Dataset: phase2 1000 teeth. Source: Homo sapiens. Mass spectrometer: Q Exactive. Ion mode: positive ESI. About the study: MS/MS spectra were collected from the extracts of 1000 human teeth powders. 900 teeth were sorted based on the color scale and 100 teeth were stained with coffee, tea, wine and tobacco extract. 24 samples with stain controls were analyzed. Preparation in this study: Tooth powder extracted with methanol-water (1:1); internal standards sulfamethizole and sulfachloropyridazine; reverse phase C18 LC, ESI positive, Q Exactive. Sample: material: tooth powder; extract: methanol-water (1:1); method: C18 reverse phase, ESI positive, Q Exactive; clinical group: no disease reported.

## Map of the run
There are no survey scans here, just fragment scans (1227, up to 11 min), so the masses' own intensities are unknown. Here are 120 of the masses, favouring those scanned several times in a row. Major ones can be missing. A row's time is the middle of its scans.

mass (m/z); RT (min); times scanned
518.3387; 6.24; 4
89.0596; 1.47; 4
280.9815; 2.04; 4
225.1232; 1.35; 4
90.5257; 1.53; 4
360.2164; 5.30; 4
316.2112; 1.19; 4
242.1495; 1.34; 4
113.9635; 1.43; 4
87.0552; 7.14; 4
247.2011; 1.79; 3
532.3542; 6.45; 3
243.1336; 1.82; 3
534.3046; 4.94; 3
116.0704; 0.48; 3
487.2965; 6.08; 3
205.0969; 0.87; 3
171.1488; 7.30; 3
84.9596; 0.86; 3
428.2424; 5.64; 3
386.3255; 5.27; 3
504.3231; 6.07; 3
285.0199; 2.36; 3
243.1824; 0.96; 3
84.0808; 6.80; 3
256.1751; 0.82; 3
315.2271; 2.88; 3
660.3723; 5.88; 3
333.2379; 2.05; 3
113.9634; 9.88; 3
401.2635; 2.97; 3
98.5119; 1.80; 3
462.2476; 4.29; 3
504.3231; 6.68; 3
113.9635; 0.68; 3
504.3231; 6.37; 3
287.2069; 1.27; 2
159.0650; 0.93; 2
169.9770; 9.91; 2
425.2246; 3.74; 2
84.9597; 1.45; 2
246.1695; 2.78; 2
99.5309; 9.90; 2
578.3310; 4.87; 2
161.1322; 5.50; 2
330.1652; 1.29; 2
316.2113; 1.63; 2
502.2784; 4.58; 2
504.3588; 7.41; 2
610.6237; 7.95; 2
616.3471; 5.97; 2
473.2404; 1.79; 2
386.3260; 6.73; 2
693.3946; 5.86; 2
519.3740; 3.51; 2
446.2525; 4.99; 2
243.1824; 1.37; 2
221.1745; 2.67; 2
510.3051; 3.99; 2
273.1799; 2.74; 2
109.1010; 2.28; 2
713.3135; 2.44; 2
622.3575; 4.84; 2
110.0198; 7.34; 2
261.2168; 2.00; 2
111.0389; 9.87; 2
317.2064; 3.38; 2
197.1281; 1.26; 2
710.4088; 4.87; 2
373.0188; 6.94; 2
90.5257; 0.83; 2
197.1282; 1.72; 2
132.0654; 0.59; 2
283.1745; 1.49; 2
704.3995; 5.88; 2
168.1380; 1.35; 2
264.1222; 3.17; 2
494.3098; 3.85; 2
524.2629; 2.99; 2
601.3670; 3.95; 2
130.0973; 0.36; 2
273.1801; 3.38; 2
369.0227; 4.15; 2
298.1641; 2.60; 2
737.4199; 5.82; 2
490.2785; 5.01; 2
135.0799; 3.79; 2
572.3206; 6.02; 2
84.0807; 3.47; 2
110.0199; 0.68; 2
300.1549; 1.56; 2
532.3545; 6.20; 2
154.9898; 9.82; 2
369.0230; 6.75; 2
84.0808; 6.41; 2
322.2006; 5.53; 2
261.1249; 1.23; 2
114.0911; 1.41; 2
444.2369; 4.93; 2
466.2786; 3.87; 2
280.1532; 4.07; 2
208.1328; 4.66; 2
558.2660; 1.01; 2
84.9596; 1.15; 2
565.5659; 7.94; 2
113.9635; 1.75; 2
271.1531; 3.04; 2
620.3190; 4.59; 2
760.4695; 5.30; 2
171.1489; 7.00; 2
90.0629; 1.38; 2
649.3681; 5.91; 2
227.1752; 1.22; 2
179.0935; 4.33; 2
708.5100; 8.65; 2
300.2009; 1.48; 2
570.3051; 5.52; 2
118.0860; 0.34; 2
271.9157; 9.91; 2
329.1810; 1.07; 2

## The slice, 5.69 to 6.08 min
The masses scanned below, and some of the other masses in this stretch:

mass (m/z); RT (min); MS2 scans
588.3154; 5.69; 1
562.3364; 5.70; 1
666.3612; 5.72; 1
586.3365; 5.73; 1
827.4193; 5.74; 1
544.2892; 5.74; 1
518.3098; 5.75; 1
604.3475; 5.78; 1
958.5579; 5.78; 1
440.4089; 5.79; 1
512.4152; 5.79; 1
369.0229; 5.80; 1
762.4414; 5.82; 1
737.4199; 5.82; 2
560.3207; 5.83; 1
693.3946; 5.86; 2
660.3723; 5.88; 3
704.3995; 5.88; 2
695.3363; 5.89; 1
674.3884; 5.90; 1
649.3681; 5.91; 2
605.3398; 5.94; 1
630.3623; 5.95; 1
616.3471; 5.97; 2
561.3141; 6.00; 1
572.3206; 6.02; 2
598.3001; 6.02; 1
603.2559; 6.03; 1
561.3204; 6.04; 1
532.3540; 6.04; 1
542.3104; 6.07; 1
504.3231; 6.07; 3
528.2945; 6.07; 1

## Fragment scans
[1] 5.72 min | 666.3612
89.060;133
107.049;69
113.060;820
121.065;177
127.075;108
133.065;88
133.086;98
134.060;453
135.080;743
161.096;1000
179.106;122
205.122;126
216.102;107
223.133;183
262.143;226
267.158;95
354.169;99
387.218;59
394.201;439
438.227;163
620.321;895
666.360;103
Tentative formulas, best first: C38H52NO9+, score 0.30. Precursor loses C2H6O to 620.321. Small ions: 135.080 C9H11O+, 133.086 C6H13O3+, 127.075 C7H11O2+, 121.065 C8H9O+, 113.060 C6H9O2+, 107.049 C7H7O+, 89.060 C4H9O2+.

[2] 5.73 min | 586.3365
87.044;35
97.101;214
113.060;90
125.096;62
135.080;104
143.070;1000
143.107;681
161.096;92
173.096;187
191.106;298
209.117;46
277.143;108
Likely formula C33H44O8 ([M+NH4]+, ion C33H48NO8+).
Peak formulas, by exact mass:
- 277.143 = C16H21O4+
- 209.117 = C12H17O3+
- 191.106 = C12H15O2+
- 173.096 = C12H13O+
- 161.096 = C11H13O+
- 143.107 = C8H15O2+
- 143.070 = C7H11O3+
- 135.080 = C9H11O+
- 125.096 = C8H13O+
- 113.060 = C6H9O2+
- 97.101 = C7H13+

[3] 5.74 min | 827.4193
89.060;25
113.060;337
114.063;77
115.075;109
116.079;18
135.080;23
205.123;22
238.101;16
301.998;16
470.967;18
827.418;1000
Small ions: 135.080 C9H11O+, 115.075 C6H11O2+, 113.060 C6H9O2+, 89.060 C4H9O2+.

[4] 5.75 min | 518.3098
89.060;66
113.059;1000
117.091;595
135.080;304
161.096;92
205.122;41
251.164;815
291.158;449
Tentative composition C29H44NO7+.
Peak formulas, by exact mass:
- 291.158 = C17H23O4+
- 251.164 = C15H23O3+
- 205.122 = C13H17O2+
- 161.096 = C11H13O+
- 135.080 = C9H11O+
- 117.091 = C6H13O2+
- 113.059 = C6H9O2+

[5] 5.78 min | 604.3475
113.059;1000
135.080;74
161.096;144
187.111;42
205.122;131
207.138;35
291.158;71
Tentative composition C33H50NO9+. Another ion of the same compound would help confirm this.
Peak formulas, by exact mass:
- 291.158 = C17H23O4+
- 205.122 = C13H17O2+
- 187.111 = C13H15O+
- 161.096 = C11H13O+
- 135.080 = C9H11O+
- 113.059 = C6H9O2+

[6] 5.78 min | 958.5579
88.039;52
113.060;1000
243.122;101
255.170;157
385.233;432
Small ions: 113.060 C6H9O2+, 88.039 C3H6NO2+.

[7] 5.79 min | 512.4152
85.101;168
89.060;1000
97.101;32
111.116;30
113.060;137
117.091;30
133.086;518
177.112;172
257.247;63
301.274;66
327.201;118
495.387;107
[M+NH4]+ of C26H54O8; a weak lead is Dodecylheptaglycol, CCCCCCCCCCCCOCCOCCOCCOCCOCCOCCOCCO or something close to it. Likely class: Organooxygen compounds.
Peak formulas, by exact mass:
- 495.387 = C26H55O8+ (loss of NH3)
- 327.201 = C14H31O8+
- 257.247 = C16H33O2+
- 177.112 = C8H17O4+
- 133.086 = C6H13O3+
- 113.060 = C6H9O2+
- 89.060 = C4H9O2+
- 85.101 = C6H13+

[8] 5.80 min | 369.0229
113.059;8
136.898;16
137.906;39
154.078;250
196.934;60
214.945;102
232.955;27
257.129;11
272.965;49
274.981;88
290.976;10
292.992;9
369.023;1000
Likely inorganic or metal-containing ion.

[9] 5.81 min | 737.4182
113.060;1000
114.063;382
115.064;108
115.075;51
Small ions: 115.075 C6H11O2+, 113.060 C6H9O2+.

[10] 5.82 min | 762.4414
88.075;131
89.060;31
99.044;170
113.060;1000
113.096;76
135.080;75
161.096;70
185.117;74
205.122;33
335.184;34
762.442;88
Small ions: 135.080 C9H11O+, 113.096 C7H13O+, 113.060 C6H9O2+, 99.044 C5H7O2+, 88.075 C4H10NO+.

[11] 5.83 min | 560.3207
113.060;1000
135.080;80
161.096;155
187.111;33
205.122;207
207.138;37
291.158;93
The ion is C31H46NO8+. Likely class: Benzene and substituted derivatives.
Peak formulas, by exact mass:
- 291.158 = C17H23O4+
- 205.122 = C13H17O2+
- 161.096 = C11H13O+
- 135.080 = C9H11O+
- 113.060 = C6H9O2+

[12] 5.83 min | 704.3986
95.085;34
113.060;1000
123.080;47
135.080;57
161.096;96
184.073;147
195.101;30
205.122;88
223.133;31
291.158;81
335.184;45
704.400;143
Likely formula C38H54O11 ([M+NH4]+, ion C38H58NO11+). Likely class: Benzene and substituted derivatives. A better scan would help confirm this.
Peak formulas, by exact mass:
- 704.400 = C38H58NO11+ (precursor)
- 335.184 = C19H27O5+
- 291.158 = C17H23O4+
- 205.122 = C13H17O2+
- 161.096 = C11H13O+
- 135.080 = C9H11O+
- 123.080 = C8H11O+
- 113.060 = C6H9O2+

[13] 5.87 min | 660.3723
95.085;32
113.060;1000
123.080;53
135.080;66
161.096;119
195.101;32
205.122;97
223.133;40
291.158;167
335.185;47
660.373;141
Tentative composition C36H54NO10+. A better scan would help confirm this.
Peak formulas, by exact mass:
- 660.373 = C36H54NO10+ (precursor)
- 335.185 = C19H27O5+
- 291.158 = C17H23O4+
- 205.122 = C13H17O2+
- 161.096 = C11H13O+
- 135.080 = C9H11O+
- 123.080 = C8H11O+
- 113.060 = C6H9O2+

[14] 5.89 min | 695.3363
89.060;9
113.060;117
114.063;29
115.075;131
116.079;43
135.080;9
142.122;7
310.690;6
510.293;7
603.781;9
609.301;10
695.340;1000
Small ions: 142.122 C8H16NO+, 135.080 C9H11O+, 115.075 C6H11O2+, 113.060 C6H9O2+, 89.060 C4H9O2+.

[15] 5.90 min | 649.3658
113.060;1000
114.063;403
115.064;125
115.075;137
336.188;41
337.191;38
Small ions: 115.075 C6H11O2+, 113.060 C6H9O2+.

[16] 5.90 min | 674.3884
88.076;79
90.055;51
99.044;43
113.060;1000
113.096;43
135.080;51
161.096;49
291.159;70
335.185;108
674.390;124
Likely formula C37H52O10 ([M+NH4]+, ion C37H56NO10+). Likely class: Benzene and substituted derivatives.
Peak formulas, by exact mass:
- 674.390 = C37H56NO10+ (precursor)
- 335.185 = C19H27O5+
- 291.159 = C17H23O4+
- 161.096 = C11H13O+
- 135.080 = C9H11O+
- 113.096 = C7H13O+
- 113.060 = C6H9O2+
- 99.044 = C5H7O2+

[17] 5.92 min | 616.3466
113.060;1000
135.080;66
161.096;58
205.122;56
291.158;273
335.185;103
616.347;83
Likely formula C34H46O9 ([M+NH4]+, ion C34H50NO9+). Likely class: Benzene and substituted derivatives.
Candidates for C34H46O9 [M+NH4]+, with the chance of each:
- C#CCOCCOCCOCCOc1ccc(C(C)(C)c2ccc(OCCOCCOCCOC(=O)C(=C)C)cc2)cc1 (in silico) (0.13)
- something else (0.87)
Peak formulas, by exact mass:
- 616.347 = C34H50NO9+ (precursor)
- 335.185 = C19H27O5+
- 291.158 = C17H23O4+
- 205.122 = C13H17O2+
- 161.096 = C11H13O+
- 135.080 = C9H11O+
- 113.060 = C6H9O2+

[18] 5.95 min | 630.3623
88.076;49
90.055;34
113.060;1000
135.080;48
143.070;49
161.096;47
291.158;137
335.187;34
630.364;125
Likely formula C35H48O9 ([M+NH4]+, ion C35H52NO9+). Likely class: Benzene and substituted derivatives.
Peak formulas, by exact mass:
- 630.364 = C35H52NO9+ (precursor)
- 291.158 = C17H23O4+
- 161.096 = C11H13O+
- 143.070 = C7H11O3+
- 135.080 = C9H11O+
- 113.060 = C6H9O2+

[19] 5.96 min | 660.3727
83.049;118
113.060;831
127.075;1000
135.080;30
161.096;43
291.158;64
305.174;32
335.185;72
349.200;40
Likely formula C36H50O10 ([M+NH4]+, ion C36H54NO10+).
Peak formulas, by exact mass:
- 349.200 = C20H29O5+
- 335.185 = C19H27O5+
- 291.158 = C17H23O4+
- 161.096 = C11H13O+
- 127.075 = C7H11O2+
- 113.060 = C6H9O2+
- 83.049 = C5H7O+

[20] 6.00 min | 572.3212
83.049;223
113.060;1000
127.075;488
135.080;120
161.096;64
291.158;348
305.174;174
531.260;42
Likely formula C32H42O8 ([M+NH4]+, ion C32H46NO8+). Likely class: Benzene and substituted derivatives.
Peak formulas, by exact mass:
- 305.174 = C18H25O4+
- 291.158 = C17H23O4+
- 161.096 = C11H13O+
- 135.080 = C9H11O+
- 127.075 = C7H11O2+
- 113.060 = C6H9O2+
- 83.049 = C5H7O+

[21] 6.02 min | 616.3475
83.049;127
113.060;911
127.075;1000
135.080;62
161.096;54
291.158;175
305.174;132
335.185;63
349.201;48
Likely formula C34H46O9 ([M+NH4]+, ion C34H50NO9+).
Peak formulas, by exact mass:
- 349.201 = C20H29O5+
- 335.185 = C19H27O5+
- 305.174 = C18H25O4+
- 291.158 = C17H23O4+
- 161.096 = C11H13O+
- 135.080 = C9H11O+
- 127.075 = C7H11O2+
- 113.060 = C6H9O2+
- 83.049 = C5H7O+

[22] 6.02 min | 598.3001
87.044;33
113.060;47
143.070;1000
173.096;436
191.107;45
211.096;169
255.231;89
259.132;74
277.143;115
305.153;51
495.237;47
Likely C=C(C)C(=O)OCC(O)COc1ccc(C(C)(C)c2ccc(OCC(COC(=O)C(=C)C)OC(=O)C(=C)C)cc2)cc1 (C33H40O9, [M+NH4]+).
Candidates for C33H40O9 [M+NH4]+, with the chance of each:
- C=C(C)C(=O)OCC(O)COc1ccc(C(C)(C)c2ccc(OCC(COC(=O)C(=C)C)OC(=O)C(=C)C)cc2)cc1 (0.74)
- C=C(C)OC(=O)CC(O)COc1ccc(C(C)(C)c2ccc(OCC(COC(=O)C(=C)C)OC(=O)C(=C)C)cc2)cc1 (0.04)
- something else (0.22)
Peak formulas, by exact mass:
- 495.237 = C29H35O7+
- 305.153 = C21H21O2+
- 277.143 = C16H21O4+ (piece *C(C)(C)c1ccc(OCC(O)COC(=O)C(=C)C)cc1)
- 259.132 = C16H19O3+
- 255.231 = C16H31O2+
- 211.096 = C11H15O4+ (piece *CC(COC(=O)C(=C)C)OC(=O)C(=C)C)
- 191.107 = C12H15O2+
- 173.096 = C12H13O+
- 143.070 = C7H11O3+ (piece *CC(O)COC(=O)C(=C)C)
- 113.060 = C6H9O2+

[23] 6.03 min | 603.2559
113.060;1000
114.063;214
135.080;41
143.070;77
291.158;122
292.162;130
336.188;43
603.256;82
Elutes with scan 22, and the two masses fit one molecule, C33H40O9, as [M+NH4]+ there and [M+Na]+ here. [M+Na]+ of C33H40O9; best candidate, uncertain: C=C(C)C(=O)OCC(O)COc1ccc(C(C)(C)c2ccc(OCC(COC(=O)C(=C)C)OC(=O)C(=C)C)cc2)cc1. Likely class: Benzene and substituted derivatives. Another ion of the same compound would help confirm this.
Peak formulas, by exact mass:
- 603.256 = C33H40NaO9+ (precursor)
- 291.158 = C17H23O4+
- 143.070 = C7H11O3+
- 135.080 = C9H11O+
- 113.060 = C6H9O2+

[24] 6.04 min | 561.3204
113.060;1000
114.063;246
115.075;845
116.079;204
Small ions: 115.075 C6H11O2+, 113.060 C6H9O2+.

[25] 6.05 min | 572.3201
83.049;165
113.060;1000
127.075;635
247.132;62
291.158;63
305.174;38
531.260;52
Likely formula C32H42O8 ([M+NH4]+, ion C32H46NO8+).
Peak formulas, by exact mass:
- 291.158 = C17H23O4+
- 247.132 = C15H19O3+
- 127.075 = C7H11O2+
- 113.060 = C6H9O2+
- 83.049 = C5H7O+

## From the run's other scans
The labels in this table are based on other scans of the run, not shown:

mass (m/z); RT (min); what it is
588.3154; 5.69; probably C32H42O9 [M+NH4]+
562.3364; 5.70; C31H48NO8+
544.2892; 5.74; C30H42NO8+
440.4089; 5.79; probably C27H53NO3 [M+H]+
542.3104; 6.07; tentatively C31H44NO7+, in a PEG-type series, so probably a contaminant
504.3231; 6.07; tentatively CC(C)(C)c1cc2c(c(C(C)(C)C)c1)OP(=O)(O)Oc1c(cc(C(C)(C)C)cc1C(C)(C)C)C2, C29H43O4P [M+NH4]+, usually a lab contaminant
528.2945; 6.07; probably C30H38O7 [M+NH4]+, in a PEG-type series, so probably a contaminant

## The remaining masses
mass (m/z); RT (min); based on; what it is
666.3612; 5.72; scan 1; unassigned
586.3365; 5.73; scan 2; probably C33H44O8 [M+NH4]+, in a PEG-type series, so probably a contaminant
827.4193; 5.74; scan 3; unassigned
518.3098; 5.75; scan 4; tentatively C29H44NO7+
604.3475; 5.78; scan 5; tentatively C33H50NO9+
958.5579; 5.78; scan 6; unassigned
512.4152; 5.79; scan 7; tentatively Dodecylheptaglycol or an isomer, C26H54O8 [M+NH4]+, usually a lab contaminant
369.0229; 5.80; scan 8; probably an inorganic or metal-containing ion
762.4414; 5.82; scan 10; unassigned
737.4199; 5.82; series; likely an ethoxylated polymer, one of a series with steps of C2H4O
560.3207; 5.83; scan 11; C31H46NO8+
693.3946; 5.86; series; likely an ethoxylated polymer, one of a series with steps of C2H4O
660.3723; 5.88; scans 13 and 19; probably C36H50O10 [M+NH4]+, in a PEG-type series, so probably a contaminant
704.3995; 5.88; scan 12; probably C38H54O11 [M+NH4]+, in a PEG-type series, so probably a contaminant
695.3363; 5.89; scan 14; unassigned
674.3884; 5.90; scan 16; probably C37H52O10 [M+NH4]+, in a PEG-type series, so probably a contaminant
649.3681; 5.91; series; likely an ethoxylated polymer, one of a series with steps of C2H4O
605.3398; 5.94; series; likely an ethoxylated polymer, one of a series with steps of C2H4O
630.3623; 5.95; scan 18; probably C35H48O9 [M+NH4]+, in a PEG-type series, so probably a contaminant
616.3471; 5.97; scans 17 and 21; probably C34H46O9 [M+NH4]+, in a PEG-type series, so probably a contaminant
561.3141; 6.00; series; likely an ethoxylated polymer, one of a series with steps of C2H4O
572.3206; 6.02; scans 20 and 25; probably C32H42O8 [M+NH4]+, in a PEG-type series, so probably a contaminant
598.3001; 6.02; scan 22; likely C=C(C)C(=O)OCC(O)COc1ccc(C(C)(C)c2ccc(OCC(COC(=O)C(=C)C)OC(=O)C(=C)C)cc2)cc1, C33H40O9 [M+NH4]+
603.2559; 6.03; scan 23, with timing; probably [M+Na]+ of the molecule that gives 598.3001 (C33H40O9)
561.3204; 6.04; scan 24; unassigned
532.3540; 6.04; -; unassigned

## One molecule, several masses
- At 6.02 min, 2 masses probably come from one molecule, likely C=C(C)C(=O)OCC(O)COc1ccc(C(C)(C)c2ccc(OCC(COC(=O)C(=C)C)OC(=O)C(=C)C)cc2)cc1 (C33H40O9): 598.3001 [M+NH4]+ and 603.2559 [M+Na]+.